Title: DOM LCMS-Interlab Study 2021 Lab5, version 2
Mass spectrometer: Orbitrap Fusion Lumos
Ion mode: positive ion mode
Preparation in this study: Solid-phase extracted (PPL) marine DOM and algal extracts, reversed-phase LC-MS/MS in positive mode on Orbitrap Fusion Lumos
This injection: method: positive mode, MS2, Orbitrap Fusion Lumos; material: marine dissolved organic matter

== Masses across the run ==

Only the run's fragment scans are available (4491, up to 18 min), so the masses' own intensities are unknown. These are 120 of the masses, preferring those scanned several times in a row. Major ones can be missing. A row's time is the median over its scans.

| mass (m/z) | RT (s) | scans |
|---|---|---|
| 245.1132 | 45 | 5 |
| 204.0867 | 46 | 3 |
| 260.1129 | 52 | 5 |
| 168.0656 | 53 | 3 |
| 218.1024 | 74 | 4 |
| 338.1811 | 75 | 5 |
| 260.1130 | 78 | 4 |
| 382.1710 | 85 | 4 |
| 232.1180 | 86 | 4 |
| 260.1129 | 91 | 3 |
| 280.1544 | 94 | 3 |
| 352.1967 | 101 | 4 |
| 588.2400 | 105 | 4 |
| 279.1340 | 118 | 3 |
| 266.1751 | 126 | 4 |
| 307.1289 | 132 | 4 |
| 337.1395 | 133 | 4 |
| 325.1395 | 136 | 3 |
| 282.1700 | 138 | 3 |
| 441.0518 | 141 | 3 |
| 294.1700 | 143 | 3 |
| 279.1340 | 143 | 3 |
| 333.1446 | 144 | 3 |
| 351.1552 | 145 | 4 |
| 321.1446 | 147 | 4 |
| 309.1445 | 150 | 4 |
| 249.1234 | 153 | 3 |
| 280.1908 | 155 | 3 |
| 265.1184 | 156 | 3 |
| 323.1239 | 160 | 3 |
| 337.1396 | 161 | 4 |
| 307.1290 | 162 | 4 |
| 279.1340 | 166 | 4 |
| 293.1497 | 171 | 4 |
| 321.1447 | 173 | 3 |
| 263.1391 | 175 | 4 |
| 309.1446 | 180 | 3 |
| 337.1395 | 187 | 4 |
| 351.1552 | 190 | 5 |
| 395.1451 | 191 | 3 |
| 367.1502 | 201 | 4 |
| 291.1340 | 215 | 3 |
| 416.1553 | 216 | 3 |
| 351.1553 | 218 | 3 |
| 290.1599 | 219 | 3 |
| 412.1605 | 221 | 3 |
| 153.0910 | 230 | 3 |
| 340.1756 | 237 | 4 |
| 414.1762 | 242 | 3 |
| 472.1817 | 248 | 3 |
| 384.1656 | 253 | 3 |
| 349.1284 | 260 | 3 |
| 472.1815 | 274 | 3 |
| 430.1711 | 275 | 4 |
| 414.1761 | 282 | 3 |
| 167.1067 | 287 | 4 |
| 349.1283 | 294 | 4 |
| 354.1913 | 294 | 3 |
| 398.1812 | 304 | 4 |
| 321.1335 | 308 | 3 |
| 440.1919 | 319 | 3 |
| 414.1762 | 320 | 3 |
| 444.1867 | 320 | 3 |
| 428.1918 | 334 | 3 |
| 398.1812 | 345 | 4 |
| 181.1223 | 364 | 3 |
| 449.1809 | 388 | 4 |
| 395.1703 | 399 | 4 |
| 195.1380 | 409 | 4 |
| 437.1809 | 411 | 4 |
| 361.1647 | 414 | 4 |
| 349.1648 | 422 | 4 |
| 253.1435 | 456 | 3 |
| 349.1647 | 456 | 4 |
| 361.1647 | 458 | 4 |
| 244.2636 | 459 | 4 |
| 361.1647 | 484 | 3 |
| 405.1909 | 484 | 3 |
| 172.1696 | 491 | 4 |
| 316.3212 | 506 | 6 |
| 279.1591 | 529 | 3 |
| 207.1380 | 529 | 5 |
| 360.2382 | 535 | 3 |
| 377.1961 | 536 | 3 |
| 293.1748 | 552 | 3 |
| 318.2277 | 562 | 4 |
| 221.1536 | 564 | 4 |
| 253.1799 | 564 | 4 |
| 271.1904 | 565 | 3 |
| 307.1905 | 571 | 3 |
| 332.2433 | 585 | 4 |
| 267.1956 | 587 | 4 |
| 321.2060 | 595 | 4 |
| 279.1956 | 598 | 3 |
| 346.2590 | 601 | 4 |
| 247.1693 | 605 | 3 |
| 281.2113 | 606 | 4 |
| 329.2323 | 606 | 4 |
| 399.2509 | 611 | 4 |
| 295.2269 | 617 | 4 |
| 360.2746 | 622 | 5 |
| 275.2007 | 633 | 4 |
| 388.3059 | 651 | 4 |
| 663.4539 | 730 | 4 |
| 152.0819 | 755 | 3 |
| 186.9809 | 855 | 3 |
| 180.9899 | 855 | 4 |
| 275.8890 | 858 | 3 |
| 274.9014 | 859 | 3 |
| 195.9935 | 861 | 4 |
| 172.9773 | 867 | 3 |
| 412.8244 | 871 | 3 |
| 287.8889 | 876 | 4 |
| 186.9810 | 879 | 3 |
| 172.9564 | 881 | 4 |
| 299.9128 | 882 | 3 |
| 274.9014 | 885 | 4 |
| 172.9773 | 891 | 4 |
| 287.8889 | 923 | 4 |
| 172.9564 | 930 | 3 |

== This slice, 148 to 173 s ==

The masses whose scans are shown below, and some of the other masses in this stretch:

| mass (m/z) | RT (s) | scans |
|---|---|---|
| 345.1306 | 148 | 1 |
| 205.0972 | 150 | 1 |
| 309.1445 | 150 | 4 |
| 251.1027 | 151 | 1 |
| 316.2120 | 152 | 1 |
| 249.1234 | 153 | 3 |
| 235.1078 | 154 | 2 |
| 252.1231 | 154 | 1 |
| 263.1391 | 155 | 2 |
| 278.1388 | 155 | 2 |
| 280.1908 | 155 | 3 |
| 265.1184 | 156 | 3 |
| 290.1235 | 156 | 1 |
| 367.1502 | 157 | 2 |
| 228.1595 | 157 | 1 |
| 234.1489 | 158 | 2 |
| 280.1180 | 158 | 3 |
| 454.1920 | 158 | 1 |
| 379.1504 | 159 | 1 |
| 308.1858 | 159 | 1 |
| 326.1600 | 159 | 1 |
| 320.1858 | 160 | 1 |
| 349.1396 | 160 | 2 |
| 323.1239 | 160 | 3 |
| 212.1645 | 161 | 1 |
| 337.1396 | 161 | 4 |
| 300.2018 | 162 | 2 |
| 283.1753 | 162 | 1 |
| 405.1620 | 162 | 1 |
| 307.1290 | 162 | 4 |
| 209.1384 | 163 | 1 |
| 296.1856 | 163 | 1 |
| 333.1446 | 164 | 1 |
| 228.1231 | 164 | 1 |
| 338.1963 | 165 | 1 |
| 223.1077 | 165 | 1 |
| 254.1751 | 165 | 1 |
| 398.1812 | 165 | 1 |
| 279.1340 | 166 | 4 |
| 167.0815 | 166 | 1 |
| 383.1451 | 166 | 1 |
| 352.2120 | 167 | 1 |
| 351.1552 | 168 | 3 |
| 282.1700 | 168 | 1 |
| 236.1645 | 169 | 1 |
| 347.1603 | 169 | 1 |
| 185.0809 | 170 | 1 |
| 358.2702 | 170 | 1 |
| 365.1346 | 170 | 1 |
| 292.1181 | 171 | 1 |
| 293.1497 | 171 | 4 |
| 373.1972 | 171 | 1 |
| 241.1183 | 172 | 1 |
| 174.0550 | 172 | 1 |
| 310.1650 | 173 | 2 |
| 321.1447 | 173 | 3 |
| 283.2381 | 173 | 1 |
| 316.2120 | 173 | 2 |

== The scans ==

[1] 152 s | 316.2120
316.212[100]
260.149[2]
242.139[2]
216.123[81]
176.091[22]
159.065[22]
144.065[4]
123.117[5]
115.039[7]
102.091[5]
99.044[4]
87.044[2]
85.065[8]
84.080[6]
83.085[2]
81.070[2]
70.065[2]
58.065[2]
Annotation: [M+H]+ of C16H29NO5; best candidate, uncertain: COC(=O)CCC(=O)OCCN1C(C)(C)CC(O)CC1(C)C.
Annotated peaks: 84.080 C5H10N+ | 85.065 C5H9O+ | 99.044 C5H7O2+ | 102.091 C5H12NO+ | 115.039 C5H7O3+ | 123.117 C9H15+ | 144.065 C6H10NO3+ | 159.065 C7H11O4+ | 176.091 C7H14NO4+ | 216.123 C10H18NO4+ | 316.212 C16H30NO5+ (precursor)
Candidates for C16H29NO5 [M+H]+, with the chance of each: 0.65 COC(=O)CCC(=O)OCCN1C(C)(C)CC(O)CC1(C)C | 0.06 C=C(CC(=O)OC)OOCCN1C(C)(C)CC(O)CC1(C)C | 0.03 COC(=O)CCC(=O)OCCN1C(C)(C)CCC(O)C1(C)C | 0.26 other

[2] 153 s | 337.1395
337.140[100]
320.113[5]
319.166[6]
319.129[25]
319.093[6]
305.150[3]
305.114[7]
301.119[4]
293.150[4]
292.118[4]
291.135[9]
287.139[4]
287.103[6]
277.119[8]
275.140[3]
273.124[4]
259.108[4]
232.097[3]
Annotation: Ion formula probably C16H21N2O6+.

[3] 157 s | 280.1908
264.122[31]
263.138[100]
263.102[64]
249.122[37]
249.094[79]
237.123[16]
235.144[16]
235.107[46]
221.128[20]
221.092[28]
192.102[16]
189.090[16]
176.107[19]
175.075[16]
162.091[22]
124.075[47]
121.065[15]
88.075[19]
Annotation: Ion formula probably C16H26NO3+. A better scan would help confirm this. Some main peaks are unassigned, so the spectrum may be mixed.

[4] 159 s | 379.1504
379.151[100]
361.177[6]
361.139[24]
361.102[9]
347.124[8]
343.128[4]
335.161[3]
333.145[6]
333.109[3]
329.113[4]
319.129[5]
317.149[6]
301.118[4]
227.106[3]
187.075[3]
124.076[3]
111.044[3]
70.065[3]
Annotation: Ion formula probably C18H23N2O7+. A better scan would help confirm this.
Annotated peaks: 70.065 C4H8N+ | 111.044 C6H7O2+ | 124.076 C7H10NO+ | 187.075 C12H11O2+ | 227.106 C15H15O2+ | 301.118 C16H17N2O4+ | 317.149 C17H21N2O4+ | 319.129 C16H19N2O5+ | 329.113 C17H17N2O5+ | 333.145 C17H21N2O5+ | 335.161 C17H23N2O5+ | 343.128 C18H19N2O5+ | 347.124 C17H19N2O6+ | 361.139 C18H21N2O6+ | 379.151 C18H23N2O7+ (precursor)

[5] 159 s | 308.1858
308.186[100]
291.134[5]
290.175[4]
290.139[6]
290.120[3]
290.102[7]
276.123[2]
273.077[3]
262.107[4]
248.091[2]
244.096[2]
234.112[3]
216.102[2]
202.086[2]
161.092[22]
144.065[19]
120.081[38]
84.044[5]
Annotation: Ion formula probably C17H26NO4+.
Annotated peaks: 84.044 C4H6NO+ | 120.081 C8H10N+ | 144.065 C6H10NO3+ | 234.112 C13H16NO3+ | 290.175 C17H24NO3+ | 308.186 C17H26NO4+ (precursor)

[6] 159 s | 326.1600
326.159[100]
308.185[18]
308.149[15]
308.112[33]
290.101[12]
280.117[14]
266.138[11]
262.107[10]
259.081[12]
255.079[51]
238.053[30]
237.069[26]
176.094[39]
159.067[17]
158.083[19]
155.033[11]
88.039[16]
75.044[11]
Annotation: Ion formula probably C16H24NO6+.

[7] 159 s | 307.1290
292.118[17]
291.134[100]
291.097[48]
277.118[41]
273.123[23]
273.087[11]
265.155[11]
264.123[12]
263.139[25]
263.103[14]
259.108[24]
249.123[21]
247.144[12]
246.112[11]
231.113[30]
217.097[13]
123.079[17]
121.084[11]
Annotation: Composition C15H19N2O5+; not identified further. A better scan would help confirm this.
Annotated peaks: 217.097 C12H13N2O2+ | 231.113 C13H15N2O2+ | 246.112 C14H16NO3+ | 249.123 C13H17N2O3+ | 259.108 C14H15N2O3+ | 263.103 C13H15N2O4+ | 263.139 C14H19N2O3+ | 264.123 C14H18NO4+ | 273.087 C14H13N2O4+ | 277.118 C14H17N2O4+ | 291.097 C14H15N2O5+

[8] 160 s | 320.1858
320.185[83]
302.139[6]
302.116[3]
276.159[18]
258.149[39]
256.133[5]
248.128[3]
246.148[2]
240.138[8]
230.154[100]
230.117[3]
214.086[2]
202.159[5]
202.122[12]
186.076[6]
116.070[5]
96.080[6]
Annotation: Ion formula probably C18H26NO4+.
Annotated peaks: 96.080 C6H10N+ | 116.070 C5H10NO2+ | 186.076 C8H12NO4+ | 202.122 C13H16NO+ | 202.159 C14H20N+ | 230.154 C15H20NO+ | 240.138 C16H18NO+ | 256.133 C16H18NO2+ | 258.149 C16H20NO2+ | 276.159 C16H22NO3+ | 320.185 C18H26NO4+ (precursor)

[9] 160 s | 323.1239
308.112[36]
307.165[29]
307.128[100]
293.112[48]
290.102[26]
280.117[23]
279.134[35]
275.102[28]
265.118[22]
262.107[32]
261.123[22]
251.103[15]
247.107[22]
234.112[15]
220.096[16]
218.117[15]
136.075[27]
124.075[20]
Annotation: Ion formula probably C15H19N2O6+. A better scan would help confirm this.
Annotated peaks: 124.075 C7H10NO+ | 136.075 C8H10NO+ | 218.117 C13H16NO2+ | 220.096 C12H14NO3+ | 234.112 C13H16NO3+ | 247.107 C13H15N2O3+ | 251.103 C12H15N2O4+ | 261.123 C14H17N2O3+ | 262.107 C14H16NO4+ | 265.118 C13H17N2O4+ | 275.102 C14H15N2O4+ | 279.134 C14H19N2O4+ | 280.117 C14H18NO5+ | 293.112 C14H17N2O5+

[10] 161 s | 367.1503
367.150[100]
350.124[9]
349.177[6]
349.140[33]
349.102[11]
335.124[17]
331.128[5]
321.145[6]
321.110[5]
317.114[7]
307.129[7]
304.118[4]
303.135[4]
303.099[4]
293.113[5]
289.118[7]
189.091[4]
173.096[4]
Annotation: Ion formula probably C17H23N2O7+.
Annotated peaks: 173.096 C12H13O+ | 189.091 C12H13O2+ | 289.118 C15H17N2O4+ | 293.113 C14H17N2O5+ | 304.118 C16H18NO5+ | 307.129 C15H19N2O5+ | 317.114 C16H17N2O5+ | 321.145 C16H21N2O5+ | 331.128 C17H19N2O5+ | 335.124 C16H19N2O6+ | 349.140 C17H21N2O6+ | 367.150 C17H23N2O7+ (precursor)

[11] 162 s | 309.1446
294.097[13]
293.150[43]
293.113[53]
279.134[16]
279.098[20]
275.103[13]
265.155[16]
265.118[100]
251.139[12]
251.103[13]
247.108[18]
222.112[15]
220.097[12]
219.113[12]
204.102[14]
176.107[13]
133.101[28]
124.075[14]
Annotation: Ion formula probably C15H21N2O5+. A better scan would help confirm this.
Annotated peaks: 124.075 C7H10NO+ | 133.101 C10H13+ | 176.107 C11H14NO+ | 204.102 C12H14NO2+ | 219.113 C12H15N2O2+ | 220.097 C12H14NO3+ | 222.112 C12H16NO3+ | 247.108 C13H15N2O3+ | 251.139 C13H19N2O3+ | 265.118 C13H17N2O4+ | 265.155 C14H21N2O3+ | 275.103 C14H15N2O4+ | 279.098 C13H15N2O5+ | 279.134 C14H19N2O4+ | 293.113 C14H17N2O5+

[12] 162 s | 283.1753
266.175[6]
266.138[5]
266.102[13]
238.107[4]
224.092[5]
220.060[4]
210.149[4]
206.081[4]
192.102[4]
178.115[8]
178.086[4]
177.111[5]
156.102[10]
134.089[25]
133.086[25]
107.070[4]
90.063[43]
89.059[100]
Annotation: [M+H]+ of C12H26O7; best candidate, uncertain: Hexaethylene glycol, OCCOCCOCCOCCOCCOCCO.
Annotated peaks: 89.059 C4H9O2+ | 133.086 C6H13O3+ | 177.111 C8H17O4+
Candidates for C12H26O7 [M+H]+, with the chance of each: 0.56 Hexaethylene glycol, OCCOCCOCCOCCOCCOCCO | 0.44 other

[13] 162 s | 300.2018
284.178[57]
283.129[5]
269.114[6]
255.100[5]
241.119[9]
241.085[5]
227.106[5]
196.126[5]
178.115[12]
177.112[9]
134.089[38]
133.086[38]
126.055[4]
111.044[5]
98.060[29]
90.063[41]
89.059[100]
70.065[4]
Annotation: Comes out with scan 12, and the two masses fit one molecule, C12H26O7, as [M+H]+ there and [M+NH4]+ here. The ion is then C12H30NO7+.
Annotated peaks: 89.059 C4H9O2+ | 111.044 C6H7O2+ | 133.086 C6H13O3+

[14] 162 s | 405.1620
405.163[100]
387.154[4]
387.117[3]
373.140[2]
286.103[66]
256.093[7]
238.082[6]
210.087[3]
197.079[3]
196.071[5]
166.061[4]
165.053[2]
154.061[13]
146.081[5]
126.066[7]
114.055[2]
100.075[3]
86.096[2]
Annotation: Tentative formulas, best first: C15H25N4O9+, score 0.62. If right, neutral C15H24N4O9, [M+H]+. Under C15H25N4O9+: peaks explained: 286.103 C11H16N3O6+, 256.093 C10H14N3O5+, 238.082 C10H12N3O4+, 210.087 C9H12N3O3+, 196.071 C8H10N3O3+, 166.061 C7H8N3O2+, 154.061 C6H8N3O2+, 146.081 C6H12NO3+, 126.066 C5H8N3O+, 100.075 C5H10NO+. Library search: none.

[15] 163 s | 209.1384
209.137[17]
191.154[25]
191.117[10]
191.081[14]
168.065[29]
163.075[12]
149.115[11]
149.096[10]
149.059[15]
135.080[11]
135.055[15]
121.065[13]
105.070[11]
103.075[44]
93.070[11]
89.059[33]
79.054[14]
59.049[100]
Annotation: Ion C9H21O5+, likely [M+H]+ of C9H20O5; structure open.
Annotated peaks: 59.049 C3H7O+ | 79.054 C6H7+ | 89.059 C4H9O2+ | 93.070 C7H9+ | 103.075 C5H11O2+ | 105.070 C8H9+ | 121.065 C8H9O+ | 209.137 C9H21O5+ (precursor)
Candidates for C9H20O5 [M+H]+, with the chance of each: 0.50 COCCOCCOCCOCCO | 0.50 other

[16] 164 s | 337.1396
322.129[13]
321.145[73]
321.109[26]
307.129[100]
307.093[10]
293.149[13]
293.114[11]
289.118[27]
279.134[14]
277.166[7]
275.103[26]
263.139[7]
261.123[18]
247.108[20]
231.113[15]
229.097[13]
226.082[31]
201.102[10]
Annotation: Composition C16H21N2O6+; not identified further. A better scan would help confirm this.
Annotated peaks: 201.102 C12H13N2O+ | 229.097 C13H13N2O2+ | 231.113 C13H15N2O2+ | 247.108 C13H15N2O3+ | 261.123 C14H17N2O3+ | 263.139 C14H19N2O3+ | 275.103 C14H15N2O4+ | 279.134 C14H19N2O4+ | 289.118 C15H17N2O4+ | 293.149 C15H21N2O4+ | 307.093 C14H15N2O6+ | 307.129 C15H19N2O5+

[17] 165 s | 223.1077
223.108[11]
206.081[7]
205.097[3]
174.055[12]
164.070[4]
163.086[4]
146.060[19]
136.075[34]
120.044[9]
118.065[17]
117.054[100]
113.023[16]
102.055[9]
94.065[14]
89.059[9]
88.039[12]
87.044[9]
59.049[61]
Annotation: Ion C11H15N2O3+, likely [M+H]+ of C11H14N2O3; structure open.
Annotated peaks: 59.049 C3H7O+ | 87.044 C4H7O2+ | 88.039 C3H6NO2+ | 94.065 C6H8N+ | 102.055 C4H8NO2+ | 113.023 C5H5O3+ | 117.054 C5H9O3+ | 118.065 C8H8N+ | 120.044 C7H6NO+ | 136.075 C8H10NO+ | 146.060 C9H8NO+ | 163.086 C9H11N2O+ | 174.055 C10H8NO2+ | 206.081 C11H12NO3+ | 223.108 C11H15N2O3+ (precursor)

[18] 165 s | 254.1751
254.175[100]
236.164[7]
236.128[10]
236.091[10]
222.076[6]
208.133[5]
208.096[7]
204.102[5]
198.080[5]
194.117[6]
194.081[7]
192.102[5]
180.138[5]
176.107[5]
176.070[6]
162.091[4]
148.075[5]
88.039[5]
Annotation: Ion formula probably C14H24NO3+. A better scan would help confirm this.
Annotated peaks: 88.039 C3H6NO2+ | 176.107 C11H14NO+ | 180.138 C11H18NO+ | 192.102 C11H14NO2+ | 194.117 C11H16NO2+ | 208.133 C12H18NO2+ | 236.164 C14H22NO2+ | 254.175 C14H24NO3+ (precursor)

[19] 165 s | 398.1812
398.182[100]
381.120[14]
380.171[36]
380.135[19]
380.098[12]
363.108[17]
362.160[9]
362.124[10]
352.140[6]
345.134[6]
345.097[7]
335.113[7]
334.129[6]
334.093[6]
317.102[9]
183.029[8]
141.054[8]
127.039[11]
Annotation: Precursor loses H2O to 380.171, 2 H2O to 362.160. Low-mass fragments fit 141.054 C7H9O3+, 127.039 C6H7O3+. No formula scored well. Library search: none.

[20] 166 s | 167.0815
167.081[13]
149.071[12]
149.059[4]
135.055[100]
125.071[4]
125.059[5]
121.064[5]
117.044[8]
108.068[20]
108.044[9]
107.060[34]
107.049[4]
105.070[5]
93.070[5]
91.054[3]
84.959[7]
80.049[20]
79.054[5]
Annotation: Ion C8H11N2O2+, likely [M+H]+ of C8H10N2O2; structure open.
Annotated peaks: 79.054 C6H7+ | 80.049 C5H6N+ | 93.070 C7H9+ | 107.049 C7H7O+ | 107.060 C6H7N2+ | 108.044 C6H6NO+ | 108.068 C6H8N2+• | 117.044 C7H5N2+ | 125.059 C7H9O2+ | 135.055 C7H7N2O+ | 149.071 C8H9N2O+ | 167.081 C8H11N2O2+ (precursor)

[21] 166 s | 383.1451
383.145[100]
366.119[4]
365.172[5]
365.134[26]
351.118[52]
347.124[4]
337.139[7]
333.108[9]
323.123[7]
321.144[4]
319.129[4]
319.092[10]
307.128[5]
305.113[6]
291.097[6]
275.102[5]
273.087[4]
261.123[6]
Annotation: Ion C17H23N2O8+, likely [M+H]+ of C17H22N2O8; structure open.
Annotated peaks: 261.123 C14H17N2O3+ | 273.087 C14H13N2O4+ | 275.102 C14H15N2O4+ | 291.097 C14H15N2O5+ | 305.113 C15H17N2O5+ | 307.128 C15H19N2O5+ | 319.092 C15H15N2O6+ | 319.129 C16H19N2O5+ | 321.144 C16H21N2O5+ | 323.123 C15H19N2O6+ | 333.108 C16H17N2O6+ | 337.139 C16H21N2O6+ | 347.124 C17H19N2O6+ | 351.118 C16H19N2O7+ | 365.134 C17H21N2O7+ | 383.145 C17H23N2O8+ (precursor)

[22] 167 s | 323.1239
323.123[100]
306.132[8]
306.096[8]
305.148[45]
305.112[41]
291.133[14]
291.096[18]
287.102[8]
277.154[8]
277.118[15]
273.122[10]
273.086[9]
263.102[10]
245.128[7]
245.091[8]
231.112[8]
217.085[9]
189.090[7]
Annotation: Ion formula probably C15H19N2O6+.
Annotated peaks: 189.090 C12H13O2+ | 217.085 C13H13O3+ | 231.112 C13H15N2O2+ | 245.091 C13H13N2O3+ | 245.128 C14H17N2O2+ | 263.102 C13H15N2O4+ | 273.086 C14H13N2O4+ | 277.118 C14H17N2O4+ | 287.102 C15H15N2O4+ | 291.096 C14H15N2O5+ | 305.112 C15H17N2O5+ | 306.096 C15H16NO6+ | 323.123 C15H19N2O6+ (precursor)

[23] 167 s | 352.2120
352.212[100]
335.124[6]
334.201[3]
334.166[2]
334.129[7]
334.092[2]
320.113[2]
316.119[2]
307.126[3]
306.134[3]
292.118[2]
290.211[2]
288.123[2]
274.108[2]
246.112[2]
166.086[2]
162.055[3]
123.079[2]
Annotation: Ion formula probably C19H30NO5+. This ion alone may not settle the call.

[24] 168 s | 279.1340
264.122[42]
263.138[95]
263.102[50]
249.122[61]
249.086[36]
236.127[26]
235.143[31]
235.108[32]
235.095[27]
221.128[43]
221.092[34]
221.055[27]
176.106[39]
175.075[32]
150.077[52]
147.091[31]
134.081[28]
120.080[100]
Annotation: Ion C14H19N2O4+, likely [M+H]+ of C14H18N2O4; structure open. A better scan would help confirm this.
Annotated peaks: 120.080 C8H10N+ | 134.081 C5H12NO3+ | 147.091 C9H11N2+ | 175.075 C11H11O2+ | 176.106 C11H14NO+ | 221.055 C10H9N2O4+ | 221.092 C11H13N2O3+ | 221.128 C12H17N2O2+ | 235.095 C13H15O4+ | 235.108 C12H15N2O3+ | 235.143 C13H19N2O2+ | 236.127 C13H18NO3+ | 249.086 C12H13N2O4+ | 249.122 C13H17N2O3+ | 263.102 C13H15N2O4+
Candidates for C14H18N2O4 [M+H]+, with the chance of each: 0.21 alpha-ribazole, Cc1cc2ncn(C3OC(CO)C(O)C3O)c2cc1C | 0.79 other

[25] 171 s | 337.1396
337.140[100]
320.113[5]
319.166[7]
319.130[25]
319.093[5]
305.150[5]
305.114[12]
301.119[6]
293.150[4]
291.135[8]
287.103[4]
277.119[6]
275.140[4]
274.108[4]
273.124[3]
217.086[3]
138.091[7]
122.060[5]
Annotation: Ion formula probably C16H21N2O6+.

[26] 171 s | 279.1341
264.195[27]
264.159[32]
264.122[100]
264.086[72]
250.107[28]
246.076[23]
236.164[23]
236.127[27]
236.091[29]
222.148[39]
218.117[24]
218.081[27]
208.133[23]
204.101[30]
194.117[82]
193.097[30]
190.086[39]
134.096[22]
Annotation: Likely calcium adduct ion: CaC8H23N4O4+.

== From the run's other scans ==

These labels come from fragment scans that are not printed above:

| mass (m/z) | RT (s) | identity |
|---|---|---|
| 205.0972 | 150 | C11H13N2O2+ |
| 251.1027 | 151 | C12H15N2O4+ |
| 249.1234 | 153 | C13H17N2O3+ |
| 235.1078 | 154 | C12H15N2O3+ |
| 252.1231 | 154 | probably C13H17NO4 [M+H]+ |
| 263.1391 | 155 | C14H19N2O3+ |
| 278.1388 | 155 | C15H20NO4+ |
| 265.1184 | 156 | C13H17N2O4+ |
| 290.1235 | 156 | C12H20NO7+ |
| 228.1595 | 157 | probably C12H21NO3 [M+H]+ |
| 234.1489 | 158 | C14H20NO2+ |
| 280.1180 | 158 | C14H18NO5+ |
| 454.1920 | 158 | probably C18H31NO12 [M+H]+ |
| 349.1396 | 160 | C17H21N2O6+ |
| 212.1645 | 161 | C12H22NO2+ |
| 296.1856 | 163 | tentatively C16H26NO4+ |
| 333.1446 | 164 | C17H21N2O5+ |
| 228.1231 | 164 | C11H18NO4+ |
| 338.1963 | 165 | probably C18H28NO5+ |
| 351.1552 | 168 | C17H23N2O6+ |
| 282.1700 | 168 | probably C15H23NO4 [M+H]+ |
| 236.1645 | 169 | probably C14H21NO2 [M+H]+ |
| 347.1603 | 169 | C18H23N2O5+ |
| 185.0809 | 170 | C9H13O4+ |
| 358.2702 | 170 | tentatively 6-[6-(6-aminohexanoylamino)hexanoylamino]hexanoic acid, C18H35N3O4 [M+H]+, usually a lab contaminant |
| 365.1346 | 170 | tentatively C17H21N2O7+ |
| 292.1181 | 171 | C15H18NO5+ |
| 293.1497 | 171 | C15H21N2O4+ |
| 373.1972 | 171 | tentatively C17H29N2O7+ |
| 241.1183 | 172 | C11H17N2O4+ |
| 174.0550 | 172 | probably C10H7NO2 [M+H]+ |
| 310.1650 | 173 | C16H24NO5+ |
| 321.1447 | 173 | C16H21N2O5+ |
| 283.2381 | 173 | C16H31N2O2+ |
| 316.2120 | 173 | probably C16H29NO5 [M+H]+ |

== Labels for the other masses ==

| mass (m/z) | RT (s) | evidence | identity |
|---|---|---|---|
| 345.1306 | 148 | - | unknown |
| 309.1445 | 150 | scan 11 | tentatively C15H21N2O5+ |
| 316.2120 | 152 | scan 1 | tentatively COC(=O)CCC(=O)OCCN1C(C)(C)CC(O)CC1(C)C, C16H29NO5 [M+H]+, usually a lab contaminant |
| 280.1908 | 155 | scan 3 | tentatively C16H26NO3+ (the spectrum may be mixed) |
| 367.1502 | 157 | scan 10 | tentatively C17H23N2O7+ |
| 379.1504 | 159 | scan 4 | tentatively C18H23N2O7+ |
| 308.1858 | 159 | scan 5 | tentatively C17H26NO4+ |
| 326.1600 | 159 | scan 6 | tentatively C16H24NO6+ |
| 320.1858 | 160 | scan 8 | tentatively C18H26NO4+ |
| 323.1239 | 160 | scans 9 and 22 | tentatively C15H19N2O6+ |
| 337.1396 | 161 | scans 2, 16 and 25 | tentatively C16H21N2O6+ |
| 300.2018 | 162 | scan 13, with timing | probably [M+NH4]+ of the molecule that gives 283.1753 (tentatively Hexaethylene glycol), usually a lab contaminant |
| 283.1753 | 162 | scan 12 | tentatively Hexaethylene glycol, C12H26O7 [M+H]+, usually a lab contaminant |
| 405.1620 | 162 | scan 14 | unknown |
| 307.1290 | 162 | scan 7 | probably C15H19N2O5+ |
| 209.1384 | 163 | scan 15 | probably C9H20O5 [M+H]+ |
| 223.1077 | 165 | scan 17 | probably C11H14N2O3 [M+H]+ |
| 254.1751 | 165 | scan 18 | tentatively C14H24NO3+ |
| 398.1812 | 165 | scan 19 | unknown |
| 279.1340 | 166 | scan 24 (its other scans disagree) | probably C14H18N2O4 [M+H]+ |
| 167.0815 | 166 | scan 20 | probably C8H10N2O2 [M+H]+ |
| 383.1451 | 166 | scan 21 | probably C17H22N2O8 [M+H]+ |
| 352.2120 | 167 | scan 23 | tentatively C19H30NO5+ |

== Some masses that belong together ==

- At 162 s, 2 masses probably come from one molecule, tentatively Hexaethylene glycol (C12H26O7), usually a lab contaminant: 283.1753 [M+H]+ and 300.2018 [M+NH4]+.